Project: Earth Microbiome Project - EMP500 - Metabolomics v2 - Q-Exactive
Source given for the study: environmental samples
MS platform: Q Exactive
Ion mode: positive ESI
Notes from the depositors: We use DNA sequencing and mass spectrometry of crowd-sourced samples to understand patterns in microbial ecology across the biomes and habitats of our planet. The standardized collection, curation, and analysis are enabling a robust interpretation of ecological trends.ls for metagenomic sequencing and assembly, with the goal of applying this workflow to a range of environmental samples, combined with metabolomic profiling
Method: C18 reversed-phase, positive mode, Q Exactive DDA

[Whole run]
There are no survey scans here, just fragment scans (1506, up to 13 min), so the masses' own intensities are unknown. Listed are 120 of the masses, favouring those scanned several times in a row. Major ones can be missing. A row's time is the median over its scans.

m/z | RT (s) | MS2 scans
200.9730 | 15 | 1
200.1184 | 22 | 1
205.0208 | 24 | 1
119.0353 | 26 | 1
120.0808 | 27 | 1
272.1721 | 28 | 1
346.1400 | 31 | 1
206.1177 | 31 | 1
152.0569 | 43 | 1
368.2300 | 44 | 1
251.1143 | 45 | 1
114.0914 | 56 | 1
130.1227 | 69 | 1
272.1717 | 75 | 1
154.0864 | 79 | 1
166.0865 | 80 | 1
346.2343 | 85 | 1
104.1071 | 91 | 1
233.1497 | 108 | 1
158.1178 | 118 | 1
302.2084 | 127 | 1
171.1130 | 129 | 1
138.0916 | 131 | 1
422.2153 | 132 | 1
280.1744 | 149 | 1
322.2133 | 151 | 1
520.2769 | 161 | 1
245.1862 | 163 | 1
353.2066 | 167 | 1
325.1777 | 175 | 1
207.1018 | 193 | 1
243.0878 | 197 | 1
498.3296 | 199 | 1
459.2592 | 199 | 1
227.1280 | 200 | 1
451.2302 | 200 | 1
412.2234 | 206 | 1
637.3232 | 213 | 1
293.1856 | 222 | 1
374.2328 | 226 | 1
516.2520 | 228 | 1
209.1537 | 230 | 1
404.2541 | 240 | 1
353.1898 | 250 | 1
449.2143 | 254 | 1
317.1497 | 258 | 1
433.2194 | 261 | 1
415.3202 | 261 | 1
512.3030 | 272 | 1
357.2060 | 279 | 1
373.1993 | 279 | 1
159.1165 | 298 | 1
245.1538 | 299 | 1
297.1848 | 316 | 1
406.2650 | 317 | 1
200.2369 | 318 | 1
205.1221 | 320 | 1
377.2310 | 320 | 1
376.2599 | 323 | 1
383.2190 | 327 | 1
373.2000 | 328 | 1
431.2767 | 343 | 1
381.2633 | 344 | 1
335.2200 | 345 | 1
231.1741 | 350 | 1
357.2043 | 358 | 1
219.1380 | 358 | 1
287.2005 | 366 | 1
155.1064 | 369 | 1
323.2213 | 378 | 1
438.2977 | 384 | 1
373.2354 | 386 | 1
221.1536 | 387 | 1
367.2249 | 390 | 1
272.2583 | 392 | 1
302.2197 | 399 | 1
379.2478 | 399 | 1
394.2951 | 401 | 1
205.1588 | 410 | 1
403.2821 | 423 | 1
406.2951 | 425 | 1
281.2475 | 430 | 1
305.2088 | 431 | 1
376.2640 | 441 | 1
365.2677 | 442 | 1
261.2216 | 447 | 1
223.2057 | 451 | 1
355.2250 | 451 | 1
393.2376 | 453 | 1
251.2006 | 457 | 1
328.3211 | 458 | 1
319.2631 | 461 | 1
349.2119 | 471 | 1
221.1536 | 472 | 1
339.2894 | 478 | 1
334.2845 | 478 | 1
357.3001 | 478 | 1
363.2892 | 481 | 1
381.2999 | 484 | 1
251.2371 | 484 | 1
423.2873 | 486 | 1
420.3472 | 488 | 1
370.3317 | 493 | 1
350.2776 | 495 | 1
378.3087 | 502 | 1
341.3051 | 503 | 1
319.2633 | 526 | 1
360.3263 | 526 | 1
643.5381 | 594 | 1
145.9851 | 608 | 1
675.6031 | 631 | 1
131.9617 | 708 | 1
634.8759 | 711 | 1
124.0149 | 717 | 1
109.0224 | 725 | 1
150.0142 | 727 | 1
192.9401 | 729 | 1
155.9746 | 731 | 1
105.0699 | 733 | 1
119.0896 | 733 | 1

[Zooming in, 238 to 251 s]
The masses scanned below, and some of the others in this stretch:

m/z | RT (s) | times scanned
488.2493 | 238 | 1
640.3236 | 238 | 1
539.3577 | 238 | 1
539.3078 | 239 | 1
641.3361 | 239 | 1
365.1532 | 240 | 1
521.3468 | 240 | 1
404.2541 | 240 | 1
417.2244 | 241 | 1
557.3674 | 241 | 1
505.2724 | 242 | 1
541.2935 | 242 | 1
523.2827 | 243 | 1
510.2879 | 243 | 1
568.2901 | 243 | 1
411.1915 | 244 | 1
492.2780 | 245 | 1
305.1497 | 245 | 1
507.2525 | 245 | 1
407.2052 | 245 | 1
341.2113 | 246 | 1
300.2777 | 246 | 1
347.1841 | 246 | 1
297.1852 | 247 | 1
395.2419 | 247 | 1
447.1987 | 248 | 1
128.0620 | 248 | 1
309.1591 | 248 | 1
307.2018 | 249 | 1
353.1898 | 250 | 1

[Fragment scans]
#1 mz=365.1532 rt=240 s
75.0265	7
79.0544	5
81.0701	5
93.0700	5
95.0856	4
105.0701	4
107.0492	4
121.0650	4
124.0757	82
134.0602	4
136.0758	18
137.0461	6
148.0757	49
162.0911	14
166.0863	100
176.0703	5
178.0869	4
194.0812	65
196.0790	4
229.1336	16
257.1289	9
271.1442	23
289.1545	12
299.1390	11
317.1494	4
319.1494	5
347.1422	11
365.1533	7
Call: Likely formula C18H24N2O4S ([M+H]+, ion C18H25N2O4S+). (p = 0.75).
Peak assignments: 365.1533 C18H25N2O4S+ (precursor); 347.1422 C18H23N2O3S+; 299.1390 C17H19N2O3+; 289.1545 C16H21N2O3+; 271.1442 C16H19N2O2+; 257.1289 C15H17N2O2+; 229.1336 C14H17N2O+; 196.0790 C10H14NOS+; 194.0812 C10H12NO3+; 176.0703 C10H10NO2+; 166.0863 C9H12NO2+; 162.0911 C10H12NO+; 148.0757 C9H10NO+; 136.0758 C8H10NO+; 134.0602 C8H8NO+; 124.0757 C7H10NO+; 105.0701 C8H9+; 93.0700 C7H9+; 81.0701 C6H9+; 79.0544 C6H7+; 75.0265 C3H7S+

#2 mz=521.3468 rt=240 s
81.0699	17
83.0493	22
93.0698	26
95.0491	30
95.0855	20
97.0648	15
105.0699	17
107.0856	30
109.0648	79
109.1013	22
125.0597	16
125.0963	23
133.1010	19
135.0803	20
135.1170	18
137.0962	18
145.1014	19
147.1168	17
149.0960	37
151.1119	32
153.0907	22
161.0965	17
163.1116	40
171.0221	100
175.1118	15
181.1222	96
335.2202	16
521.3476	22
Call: Low-mass fragments fit 163.1116 C11H15O+, 151.1119 C10H15O+, 149.0960 C10H13O+, 147.1168 C11H15+, 145.1014 C11H13+, 137.0962 C9H13O+, 135.1170 C10H15+, 135.0803 C9H11O+, 125.0963 C8H13O+, 125.0597 C7H9O2+, 109.1013 C8H13+, 109.0648 C7H9O+, 107.0856 C8H11+, 105.0699 C8H9+, 97.0648 C6H9O+, 95.0855 C7H11+, 95.0491 C6H7O+, 93.0698 C7H9+, 83.0493 C5H7O+, 81.0699 C6H9+.

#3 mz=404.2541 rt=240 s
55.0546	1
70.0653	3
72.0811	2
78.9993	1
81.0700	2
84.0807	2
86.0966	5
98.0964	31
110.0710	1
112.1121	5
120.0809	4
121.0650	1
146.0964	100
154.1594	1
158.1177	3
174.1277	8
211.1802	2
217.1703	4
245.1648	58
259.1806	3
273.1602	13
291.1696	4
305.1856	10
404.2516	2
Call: Likely formula C22H33N3O4 ([M+H]+, ion C22H34N3O4+). A better scan would help confirm this. (p = 0.87).
Peak assignments: 404.2516 C22H34N3O4+ (precursor); 305.1856 C17H25N2O3+; 273.1602 C16H21N2O2+; 245.1648 C15H21N2O+; 217.1703 C14H21N2+; 174.1277 C12H16N+; 146.0964 C10H12N+; 112.1121 C7H14N+; 98.0964 C6H12N+; 86.0966 C5H12N+

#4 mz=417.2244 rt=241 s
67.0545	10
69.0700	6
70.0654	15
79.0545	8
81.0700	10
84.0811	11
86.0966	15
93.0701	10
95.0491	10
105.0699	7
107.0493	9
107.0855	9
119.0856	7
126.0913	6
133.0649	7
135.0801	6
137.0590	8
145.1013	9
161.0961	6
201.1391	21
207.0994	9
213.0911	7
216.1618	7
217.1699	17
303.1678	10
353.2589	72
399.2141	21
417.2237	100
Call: Neutral losses: H2O to 399.2141. Low-mass fragments fit 145.1013 C11H13+, 126.0913 C7H12NO+, 119.0856 C9H11+, 107.0855 C8H11+, 107.0493 C7H7O+, 105.0699 C8H9+, 95.0491 C6H7O+, 93.0701 C7H9+, 86.0966 C5H12N+, 84.0811 C5H10N+, 81.0700 C6H9+, 79.0545 C6H7+, 70.0654 C4H8N+, 69.0700 C5H9+, 67.0545 C5H7+. Commonly read as 86.0966 (leucine or isoleucine immonium), 84.0811 (lysine or pipecolate immonium), 70.0654 (proline immonium), though other structures fit.

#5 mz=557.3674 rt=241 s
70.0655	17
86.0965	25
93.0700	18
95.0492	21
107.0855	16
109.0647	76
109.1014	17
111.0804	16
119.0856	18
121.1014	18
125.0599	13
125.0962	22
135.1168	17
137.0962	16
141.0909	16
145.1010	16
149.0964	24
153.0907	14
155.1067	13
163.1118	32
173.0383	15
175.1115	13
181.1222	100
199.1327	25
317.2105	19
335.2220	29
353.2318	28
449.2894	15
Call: Low-mass fragments fit 163.1118 C11H15O+, 155.1067 C9H15O2+, 149.0964 C10H13O+, 145.1010 C11H13+, 141.0909 C8H13O2+, 137.0962 C9H13O+, 135.1168 C10H15+, 125.0962 C8H13O+, 125.0599 C7H9O2+, 119.0856 C9H11+, 111.0804 C7H11O+, 109.1014 C8H13+, 109.0647 C7H9O+, 107.0855 C8H11+, 95.0492 C6H7O+, 93.0700 C7H9+, 86.0965 C5H12N+, 70.0655 C4H8N+. Commonly read as 86.0965 (leucine or isoleucine immonium), 70.0655 (proline immonium), though other structures fit.

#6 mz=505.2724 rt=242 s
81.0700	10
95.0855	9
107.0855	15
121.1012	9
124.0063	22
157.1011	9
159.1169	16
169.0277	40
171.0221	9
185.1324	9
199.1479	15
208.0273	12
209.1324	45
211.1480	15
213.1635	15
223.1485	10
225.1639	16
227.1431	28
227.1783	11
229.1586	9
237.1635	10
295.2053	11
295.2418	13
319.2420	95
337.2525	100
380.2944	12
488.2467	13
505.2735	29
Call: Neutral losses: NH3 to 488.2467. Ranked ion formulas (unconfirmed): C27H41N2O5S+, score 0.73. The first would be C27H37NO5S as [M+NH4]+. Under C27H41N2O5S+: peaks explained: 488.2467 C27H38NO5S+, 380.2944 C26H38NO+, 295.2418 C22H31+, 229.1586 C16H21O+, 227.1431 C16H19O+, 225.1639 C17H21+, 223.1485 C17H19+, 213.1635 C16H21+, 211.1480 C16H19+, 208.0273 C6H10NO5S+, 199.1479 C15H19+, 185.1324 C14H17+, 159.1169 C12H15+, 157.1011 C12H13+, 124.0063 C2H6NO3S+, 107.0855 C8H11+, 95.0855 C7H11+, 81.0700 C6H9+.

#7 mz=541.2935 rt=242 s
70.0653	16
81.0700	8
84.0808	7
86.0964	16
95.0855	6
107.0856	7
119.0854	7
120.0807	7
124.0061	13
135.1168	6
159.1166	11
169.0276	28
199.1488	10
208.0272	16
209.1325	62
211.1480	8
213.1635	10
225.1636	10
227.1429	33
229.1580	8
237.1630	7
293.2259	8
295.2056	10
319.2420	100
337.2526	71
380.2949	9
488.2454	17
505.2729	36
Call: Precursor ion composition C27H45N2O7S+; no structure assigned.
Peak assignments: 505.2729 C27H41N2O5S+; 488.2454 C27H38NO5S+; 380.2949 C26H38NO+; 229.1580 C16H21O+; 227.1429 C16H19O+; 225.1636 C17H21+; 213.1635 C16H21+; 211.1480 C16H19+; 208.0272 C6H10NO5S+; 199.1488 C15H19+; 159.1166 C12H15+; 135.1168 C10H15+; 124.0061 C2H6NO3S+; 120.0807 C8H10N+; 119.0854 C9H11+; 107.0856 C8H11+; 95.0855 C7H11+; 86.0964 C5H12N+; 84.0808 C5H10N+; 81.0700 C6H9+; 70.0653 C4H8N+

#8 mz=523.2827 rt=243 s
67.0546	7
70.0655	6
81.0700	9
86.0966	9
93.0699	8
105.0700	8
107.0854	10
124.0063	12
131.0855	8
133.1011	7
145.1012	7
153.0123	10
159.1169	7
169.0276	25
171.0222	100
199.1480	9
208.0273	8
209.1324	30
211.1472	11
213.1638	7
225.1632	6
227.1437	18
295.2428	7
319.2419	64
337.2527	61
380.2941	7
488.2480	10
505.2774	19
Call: Low-mass fragments fit 159.1169 C12H15+, 145.1012 C11H13+, 131.0855 C10H11+, 107.0854 C8H11+, 105.0700 C8H9+, 93.0699 C7H9+, 86.0966 C5H12N+, 81.0700 C6H9+, 70.0655 C4H8N+, 67.0546 C5H7+. Ranked ion formulas (unconfirmed): C27H43N2O6S+, score 0.13.

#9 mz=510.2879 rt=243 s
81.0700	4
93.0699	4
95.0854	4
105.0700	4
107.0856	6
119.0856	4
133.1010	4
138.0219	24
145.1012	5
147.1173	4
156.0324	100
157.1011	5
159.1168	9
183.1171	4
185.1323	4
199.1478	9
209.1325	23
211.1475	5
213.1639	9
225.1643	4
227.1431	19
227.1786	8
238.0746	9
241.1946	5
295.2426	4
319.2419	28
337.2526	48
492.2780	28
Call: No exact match. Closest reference: Taurocholic acid, CC(CCC(=O)NCCS(=O)(=O)O)C1CCC2C3C(O)CC4CC(O)CCC4(C)C3CC(O)C12C ([M+H-2H2O]+ 480.2778), shifted by +30.0106 (+CH2O). Ion formula C27H44NO6S+.
Peak assignments: 492.2780 C27H42NO5S+; 337.2526 C24H33O+; 319.2419 C24H31+; 295.2426 C22H31+; 241.1946 C18H25+; 238.0746 C8H16NO5S+; 227.1786 C17H23+; 227.1431 C16H19O+; 225.1643 C17H21+; 213.1639 C16H21+; 211.1475 C16H19+; 209.1325 C16H17+; 199.1478 C15H19+; 185.1323 C14H17+; 183.1171 C14H15+; 159.1168 C12H15+; 157.1011 C12H13+; 156.0324 C3H10NO4S+; 147.1173 C11H15+; 145.1012 C11H13+; 138.0219 C3H8NO3S+; 119.0856 C9H11+; 107.0856 C8H11+; 105.0700 C8H9+; 95.0854 C7H11+; 81.0700 C6H9+

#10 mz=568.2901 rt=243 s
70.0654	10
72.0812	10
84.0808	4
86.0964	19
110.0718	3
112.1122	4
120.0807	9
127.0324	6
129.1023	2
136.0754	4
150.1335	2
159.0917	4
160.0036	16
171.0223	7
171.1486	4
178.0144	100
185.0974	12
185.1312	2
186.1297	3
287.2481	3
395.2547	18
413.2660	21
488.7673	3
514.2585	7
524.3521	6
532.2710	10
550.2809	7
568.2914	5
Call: [M+Na]+ of C27H47NO8S; best candidate, uncertain: CC(CCC(=O)NC(CO)CS(=O)(=O)O)C1CCC2C3C(O)CC4CC(O)CCC4(C)C3CC(O)C12C. (p = 0.63). Class: Steroids and steroid derivatives.
Peak assignments: 568.2914 C27H47NNaO8S+ (precursor); 550.2809 C27H45NNaO7S+; 413.2660 C24H38NaO4+; 185.0974 C8H18NaOS+; 120.0807 C8H10N+; 86.0964 C5H12N+; 84.0808 C5H10N+; 72.0812 C4H10N+; 70.0654 C4H8N+
Candidates for C27H47NO8S [M+Na]+, with the chance of each: CC(CCC(=O)NC(CO)CS(=O)(=O)O)C1CCC2C3C(O)CC4CC(O)CCC4(C)C3CC(O)C12C, p=0.63; something else, p=0.37

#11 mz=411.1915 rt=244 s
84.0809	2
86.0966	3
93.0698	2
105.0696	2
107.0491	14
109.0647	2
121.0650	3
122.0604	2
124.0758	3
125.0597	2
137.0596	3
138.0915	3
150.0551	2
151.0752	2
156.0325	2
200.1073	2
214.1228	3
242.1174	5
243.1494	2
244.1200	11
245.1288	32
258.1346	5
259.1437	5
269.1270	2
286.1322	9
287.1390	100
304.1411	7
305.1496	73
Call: [M+H]+ of C23H26N2O5; best candidate, uncertain: COc1cc(C=CC(=O)NCCCCNC(=O)C=Cc2ccc(O)cc2)ccc1O. (p = 0.64). Class: Cinnamic acids and derivatives. A better scan would help confirm this.
Peak assignments: 305.1496 C16H21N2O4+; 287.1390 C16H19N2O3+; 259.1437 C15H19N2O2+; 258.1346 C12H20NO5+; 245.1288 C14H17N2O2+; 244.1200 C14H16N2O2+•; 242.1174 C15H16NO2+; 107.0491 C7H7O+
Candidates for C23H26N2O5 [M+H]+, with the chance of each: COc1cc(C=CC(=O)NCCCCNC(=O)C=Cc2ccc(O)cc2)ccc1O, p=0.64; Coumaroyl feruloylputrescine, COc1cc(C=CC(=O)N(CCCCN)C(=O)C=Cc2ccc(O)cc2)ccc1O, p=0.03; something else, p=0.33

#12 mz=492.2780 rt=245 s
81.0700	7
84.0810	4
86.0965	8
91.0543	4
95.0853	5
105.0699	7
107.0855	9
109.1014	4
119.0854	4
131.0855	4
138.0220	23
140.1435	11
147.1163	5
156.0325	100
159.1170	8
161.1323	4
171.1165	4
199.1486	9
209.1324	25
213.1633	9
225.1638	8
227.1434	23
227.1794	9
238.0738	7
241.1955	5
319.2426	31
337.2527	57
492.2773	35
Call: Likely formula C27H45NO7S ([M+H-2H2O]+, ion C27H42NO5S+). (p = 0.84). Class: Steroids and steroid derivatives.
Peak assignments: 492.2773 C27H42NO5S+ (precursor); 337.2527 C24H33O+; 319.2426 C24H31+; 241.1955 C18H25+; 238.0738 C8H16NO5S+; 227.1794 C17H23+; 227.1434 C16H19O+; 225.1638 C17H21+; 213.1633 C16H21+; 209.1324 C16H17+; 199.1486 C15H19+; 171.1165 C13H15+; 161.1323 C12H17+; 159.1170 C12H15+; 156.0325 C3H10NO4S+; 147.1163 C11H15+; 140.1435 C9H18N+; 138.0220 C3H8NO3S+; 131.0855 C10H11+; 119.0854 C9H11+; 109.1014 C8H13+; 107.0855 C8H11+; 105.0699 C8H9+; 95.0853 C7H11+; 91.0543 C7H7+; 86.0965 C5H12N+; 84.0810 C5H10N+; 81.0700 C6H9+

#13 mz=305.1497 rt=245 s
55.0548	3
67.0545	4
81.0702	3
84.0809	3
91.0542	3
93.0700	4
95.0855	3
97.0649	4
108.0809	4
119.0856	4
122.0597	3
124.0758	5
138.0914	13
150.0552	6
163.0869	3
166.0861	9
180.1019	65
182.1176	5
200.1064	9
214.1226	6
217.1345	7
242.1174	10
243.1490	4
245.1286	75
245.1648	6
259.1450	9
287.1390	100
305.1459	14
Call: Composition C16H21N2O4+; not identified further. (p = 0.99).
Peak assignments: 287.1390 C16H19N2O3+; 259.1450 C15H19N2O2+; 245.1286 C14H17N2O2+; 242.1174 C15H16NO2+; 217.1345 C13H17N2O+; 214.1226 C14H16NO+; 200.1064 C13H14NO+; 182.1176 C10H16NO2+; 180.1019 C10H14NO2+; 166.0861 C9H12NO2+; 150.0552 C8H8NO2+; 138.0914 C8H12NO+; 124.0758 C7H10NO+; 119.0856 C9H11+; 97.0649 C6H9O+; 93.0700 C7H9+; 67.0545 C5H7+

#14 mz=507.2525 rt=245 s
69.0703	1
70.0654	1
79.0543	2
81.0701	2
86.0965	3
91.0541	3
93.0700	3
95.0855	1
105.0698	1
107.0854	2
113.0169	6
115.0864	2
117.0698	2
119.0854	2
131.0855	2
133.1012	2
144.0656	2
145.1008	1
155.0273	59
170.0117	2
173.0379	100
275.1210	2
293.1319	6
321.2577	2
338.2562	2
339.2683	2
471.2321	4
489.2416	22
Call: Likely formula C26H38N2O6S ([M+H]+, ion C26H39N2O6S+). (p = 0.77). Class: Fatty Acyls.
Peak assignments: 489.2416 C26H37N2O5S+; 293.1319 C15H21N2O2S+; 155.0273 C6H7N2OS+; 113.0169 C4H5N2S+

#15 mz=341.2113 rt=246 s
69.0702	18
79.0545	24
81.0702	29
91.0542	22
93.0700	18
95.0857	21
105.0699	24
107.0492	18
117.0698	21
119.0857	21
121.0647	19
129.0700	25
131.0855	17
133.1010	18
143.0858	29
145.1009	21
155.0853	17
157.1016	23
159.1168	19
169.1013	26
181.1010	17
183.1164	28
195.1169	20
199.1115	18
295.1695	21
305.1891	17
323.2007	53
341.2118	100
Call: Neutral losses: H2O to 323.2007, 2 H2O to 305.1891, C2H6O to 295.1695. Low-mass fragments fit 169.1013 C13H13+, 159.1168 C12H15+, 157.1016 C12H13+, 155.0853 C12H11+, 145.1009 C11H13+, 143.0858 C11H11+, 131.0855 C10H11+, 129.0700 C10H9+, 121.0647 C8H9O+, 119.0857 C9H11+, 117.0698 C9H9+, 107.0492 C7H7O+, 105.0699 C8H9+, 95.0857 C7H11+, 93.0700 C7H9+, 91.0542 C7H7+, 81.0702 C6H9+, 79.0545 C6H7+, 69.0702 C5H9+. Commonly read as 91.0542 (benzyl or tropylium), though other structures fit.

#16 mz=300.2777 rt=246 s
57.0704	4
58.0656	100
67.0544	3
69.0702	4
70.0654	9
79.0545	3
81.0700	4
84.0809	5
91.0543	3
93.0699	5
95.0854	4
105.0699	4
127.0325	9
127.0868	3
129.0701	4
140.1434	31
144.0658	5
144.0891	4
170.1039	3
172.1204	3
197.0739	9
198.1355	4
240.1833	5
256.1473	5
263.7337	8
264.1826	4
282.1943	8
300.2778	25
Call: Low-mass fragments fit 70.0654 C4H8N+, 58.0656 C3H8N+.

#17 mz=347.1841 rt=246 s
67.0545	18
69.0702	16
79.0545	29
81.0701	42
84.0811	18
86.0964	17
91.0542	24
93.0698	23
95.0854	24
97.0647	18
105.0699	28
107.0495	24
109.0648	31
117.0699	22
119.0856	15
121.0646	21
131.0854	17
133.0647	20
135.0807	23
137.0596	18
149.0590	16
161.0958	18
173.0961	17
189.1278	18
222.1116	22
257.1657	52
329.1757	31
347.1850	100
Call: Low-mass fragments fit 135.0807 C9H11O+, 131.0854 C10H11+, 121.0646 C8H9O+, 119.0856 C9H11+, 117.0699 C9H9+, 109.0648 C7H9O+, 107.0495 C7H7O+, 105.0699 C8H9+, 97.0647 C6H9O+, 95.0854 C7H11+, 93.0698 C7H9+, 91.0542 C7H7+, 86.0964 C5H12N+, 84.0811 C5H10N+, 81.0701 C6H9+, 79.0545 C6H7+, 69.0702 C5H9+, 67.0545 C5H7+. Commonly read as 91.0542 (benzyl or tropylium), 86.0964 (leucine or isoleucine immonium), 84.0811 (lysine or pipecolate immonium), though other structures fit.

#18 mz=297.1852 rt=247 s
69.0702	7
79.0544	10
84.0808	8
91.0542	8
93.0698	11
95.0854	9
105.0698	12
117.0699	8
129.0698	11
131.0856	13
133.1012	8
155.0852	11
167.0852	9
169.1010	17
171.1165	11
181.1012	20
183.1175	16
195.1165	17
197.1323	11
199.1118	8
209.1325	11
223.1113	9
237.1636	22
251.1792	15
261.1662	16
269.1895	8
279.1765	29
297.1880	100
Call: Neutral losses: CO to 269.1895, CH2O2 to 251.1792, C2H4O2 to 237.1636. Low-mass fragments fit 171.1165 C13H15+, 169.1010 C13H13+, 155.0852 C12H11+, 131.0856 C10H11+, 129.0698 C10H9+, 117.0699 C9H9+, 105.0698 C8H9+, 95.0854 C7H11+, 93.0698 C7H9+, 91.0542 C7H7+, 84.0808 C5H10N+, 79.0544 C6H7+, 69.0702 C5H9+. Commonly read as 91.0542 (benzyl or tropylium), 84.0808 (lysine or pipecolate immonium), though other structures fit.

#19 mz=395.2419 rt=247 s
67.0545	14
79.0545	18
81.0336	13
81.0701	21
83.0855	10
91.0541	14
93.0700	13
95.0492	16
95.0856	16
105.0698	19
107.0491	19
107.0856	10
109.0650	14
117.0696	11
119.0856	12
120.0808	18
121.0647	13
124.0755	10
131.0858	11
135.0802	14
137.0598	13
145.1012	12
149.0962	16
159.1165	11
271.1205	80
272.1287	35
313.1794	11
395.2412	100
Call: Low-mass fragments fit 159.1165 C12H15+, 149.0962 C10H13O+, 145.1012 C11H13+, 135.0802 C9H11O+, 131.0858 C10H11+, 124.0755 C7H10NO+, 121.0647 C8H9O+, 120.0808 C8H10N+, 119.0856 C9H11+, 117.0696 C9H9+, 109.0650 C7H9O+, 107.0856 C8H11+, 107.0491 C7H7O+, 105.0698 C8H9+, 95.0856 C7H11+, 95.0492 C6H7O+, 93.0700 C7H9+, 91.0541 C7H7+, 83.0855 C6H11+, 81.0701 C6H9+, 81.0336 C5H5O+, 79.0545 C6H7+, 67.0545 C5H7+. Commonly read as 120.0808 (phenylalanine immonium), 91.0541 (benzyl or tropylium), though other structures fit.

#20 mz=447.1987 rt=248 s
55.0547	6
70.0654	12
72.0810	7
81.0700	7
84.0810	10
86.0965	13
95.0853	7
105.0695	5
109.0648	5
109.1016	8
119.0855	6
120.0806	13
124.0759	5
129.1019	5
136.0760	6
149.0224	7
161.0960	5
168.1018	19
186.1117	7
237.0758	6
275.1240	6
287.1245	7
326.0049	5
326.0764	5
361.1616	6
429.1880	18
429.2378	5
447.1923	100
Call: Neutral losses: H2O to 429.1880. Low-mass fragments fit 136.0760 C8H10NO+, 124.0759 C7H10NO+, 120.0806 C8H10N+, 119.0855 C9H11+, 109.1016 C8H13+, 109.0648 C7H9O+, 105.0695 C8H9+, 95.0853 C7H11+, 86.0965 C5H12N+, 84.0810 C5H10N+, 81.0700 C6H9+, 72.0810 C4H10N+, 70.0654 C4H8N+, 55.0547 C4H7+. Commonly read as 136.0760 (tyrosine immonium), 120.0806 (phenylalanine immonium), 86.0965 (leucine or isoleucine immonium), though other structures fit. Ranked ion formulas (unconfirmed): C19H31N2O10+, score 0.12.

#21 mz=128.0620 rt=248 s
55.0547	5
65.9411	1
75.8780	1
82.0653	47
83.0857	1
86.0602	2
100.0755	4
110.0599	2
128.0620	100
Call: Not annotated.

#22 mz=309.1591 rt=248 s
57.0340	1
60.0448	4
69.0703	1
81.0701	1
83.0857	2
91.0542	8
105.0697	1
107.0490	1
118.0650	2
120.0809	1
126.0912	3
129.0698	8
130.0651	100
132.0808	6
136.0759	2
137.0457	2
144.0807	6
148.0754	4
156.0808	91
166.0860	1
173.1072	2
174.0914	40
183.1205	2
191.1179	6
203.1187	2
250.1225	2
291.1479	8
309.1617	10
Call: Likely O=C(Cc1ccccc1)NC(CO)Cc1c[nH]c2ccccc12 (C19H20N2O2, [M+H]+). (p = 0.79).
Peak assignments: 309.1617 C19H21N2O2+ (precursor); 291.1479 C19H19N2O+; 191.1179 C11H15N2O+ (piece *NC(CO)Cc1c[nH]c2ccccc12); 174.0914 C11H12NO+ (piece *C(CO)Cc1c[nH]c2ccccc12); 156.0808 C11H10N+; 148.0754 C9H10NO+; 144.0807 C10H10N+; 132.0808 C9H10N+ (piece *Cc1c[nH]c2ccccc12); 130.0651 C9H8N+ indolylmethyl (quinolinium); 129.0698 C10H9+; 91.0542 C7H7+ benzyl/tropylium
Candidates for C19H20N2O2 [M+H]+, with the chance of each: O=C(Cc1ccccc1)NC(CO)Cc1c[nH]c2ccccc12, p=0.79; something else, p=0.21

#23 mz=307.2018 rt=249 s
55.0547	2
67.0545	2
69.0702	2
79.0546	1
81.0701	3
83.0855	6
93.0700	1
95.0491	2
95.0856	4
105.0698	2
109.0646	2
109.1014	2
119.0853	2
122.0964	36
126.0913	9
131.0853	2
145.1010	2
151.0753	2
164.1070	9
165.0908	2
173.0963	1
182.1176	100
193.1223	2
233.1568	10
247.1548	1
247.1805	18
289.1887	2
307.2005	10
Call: Best ion formula, uncertain: C17H27N2O3+. (p = 0.51).
Peak assignments: 307.2005 C17H27N2O3+ (precursor); 247.1805 C15H23N2O+; 182.1176 C10H16NO2+; 164.1070 C10H14NO+; 126.0913 C7H12NO+; 122.0964 C8H12N+; 83.0855 C6H11+

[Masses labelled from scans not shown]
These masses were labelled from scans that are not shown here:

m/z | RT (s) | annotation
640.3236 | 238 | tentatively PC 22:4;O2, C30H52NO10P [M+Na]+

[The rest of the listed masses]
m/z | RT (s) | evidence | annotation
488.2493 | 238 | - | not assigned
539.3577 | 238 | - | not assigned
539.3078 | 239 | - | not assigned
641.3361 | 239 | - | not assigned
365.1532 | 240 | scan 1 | probably C18H24N2O4S [M+H]+
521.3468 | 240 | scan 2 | not assigned
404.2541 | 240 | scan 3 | probably C22H33N3O4 [M+H]+
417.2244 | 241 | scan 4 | not assigned
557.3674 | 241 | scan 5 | not assigned
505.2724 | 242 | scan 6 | not assigned
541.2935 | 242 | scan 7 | C27H45N2O7S+
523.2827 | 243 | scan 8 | not assigned
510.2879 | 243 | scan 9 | C27H44NO6S+
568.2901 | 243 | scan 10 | tentatively CC(CCC(=O)NC(CO)CS(=O)(=O)O)C1CCC2C3C(O)CC4CC(O)CCC4(C)C3CC(O)C12C, C27H47NO8S [M+Na]+
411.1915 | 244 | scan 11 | tentatively COc1cc(C=CC(=O)NCCCCNC(=O)C=Cc2ccc(O)cc2)ccc1O, C23H26N2O5 [M+H]+
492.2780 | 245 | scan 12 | probably C27H45NO7S [M+H-2H2O]+
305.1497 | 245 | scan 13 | C16H21N2O4+
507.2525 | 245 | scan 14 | probably C26H38N2O6S [M+H]+
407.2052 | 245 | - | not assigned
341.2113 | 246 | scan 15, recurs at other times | not assigned (perhaps background, or a peak's tail)
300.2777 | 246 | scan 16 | not assigned
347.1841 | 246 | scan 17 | not assigned
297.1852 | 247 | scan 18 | not assigned
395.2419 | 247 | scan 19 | not assigned
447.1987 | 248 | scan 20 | not assigned
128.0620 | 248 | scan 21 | not assigned
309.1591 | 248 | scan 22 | likely O=C(Cc1ccccc1)NC(CO)Cc1c[nH]c2ccccc12, C19H20N2O2 [M+H]+
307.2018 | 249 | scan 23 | tentatively C17H27N2O3+
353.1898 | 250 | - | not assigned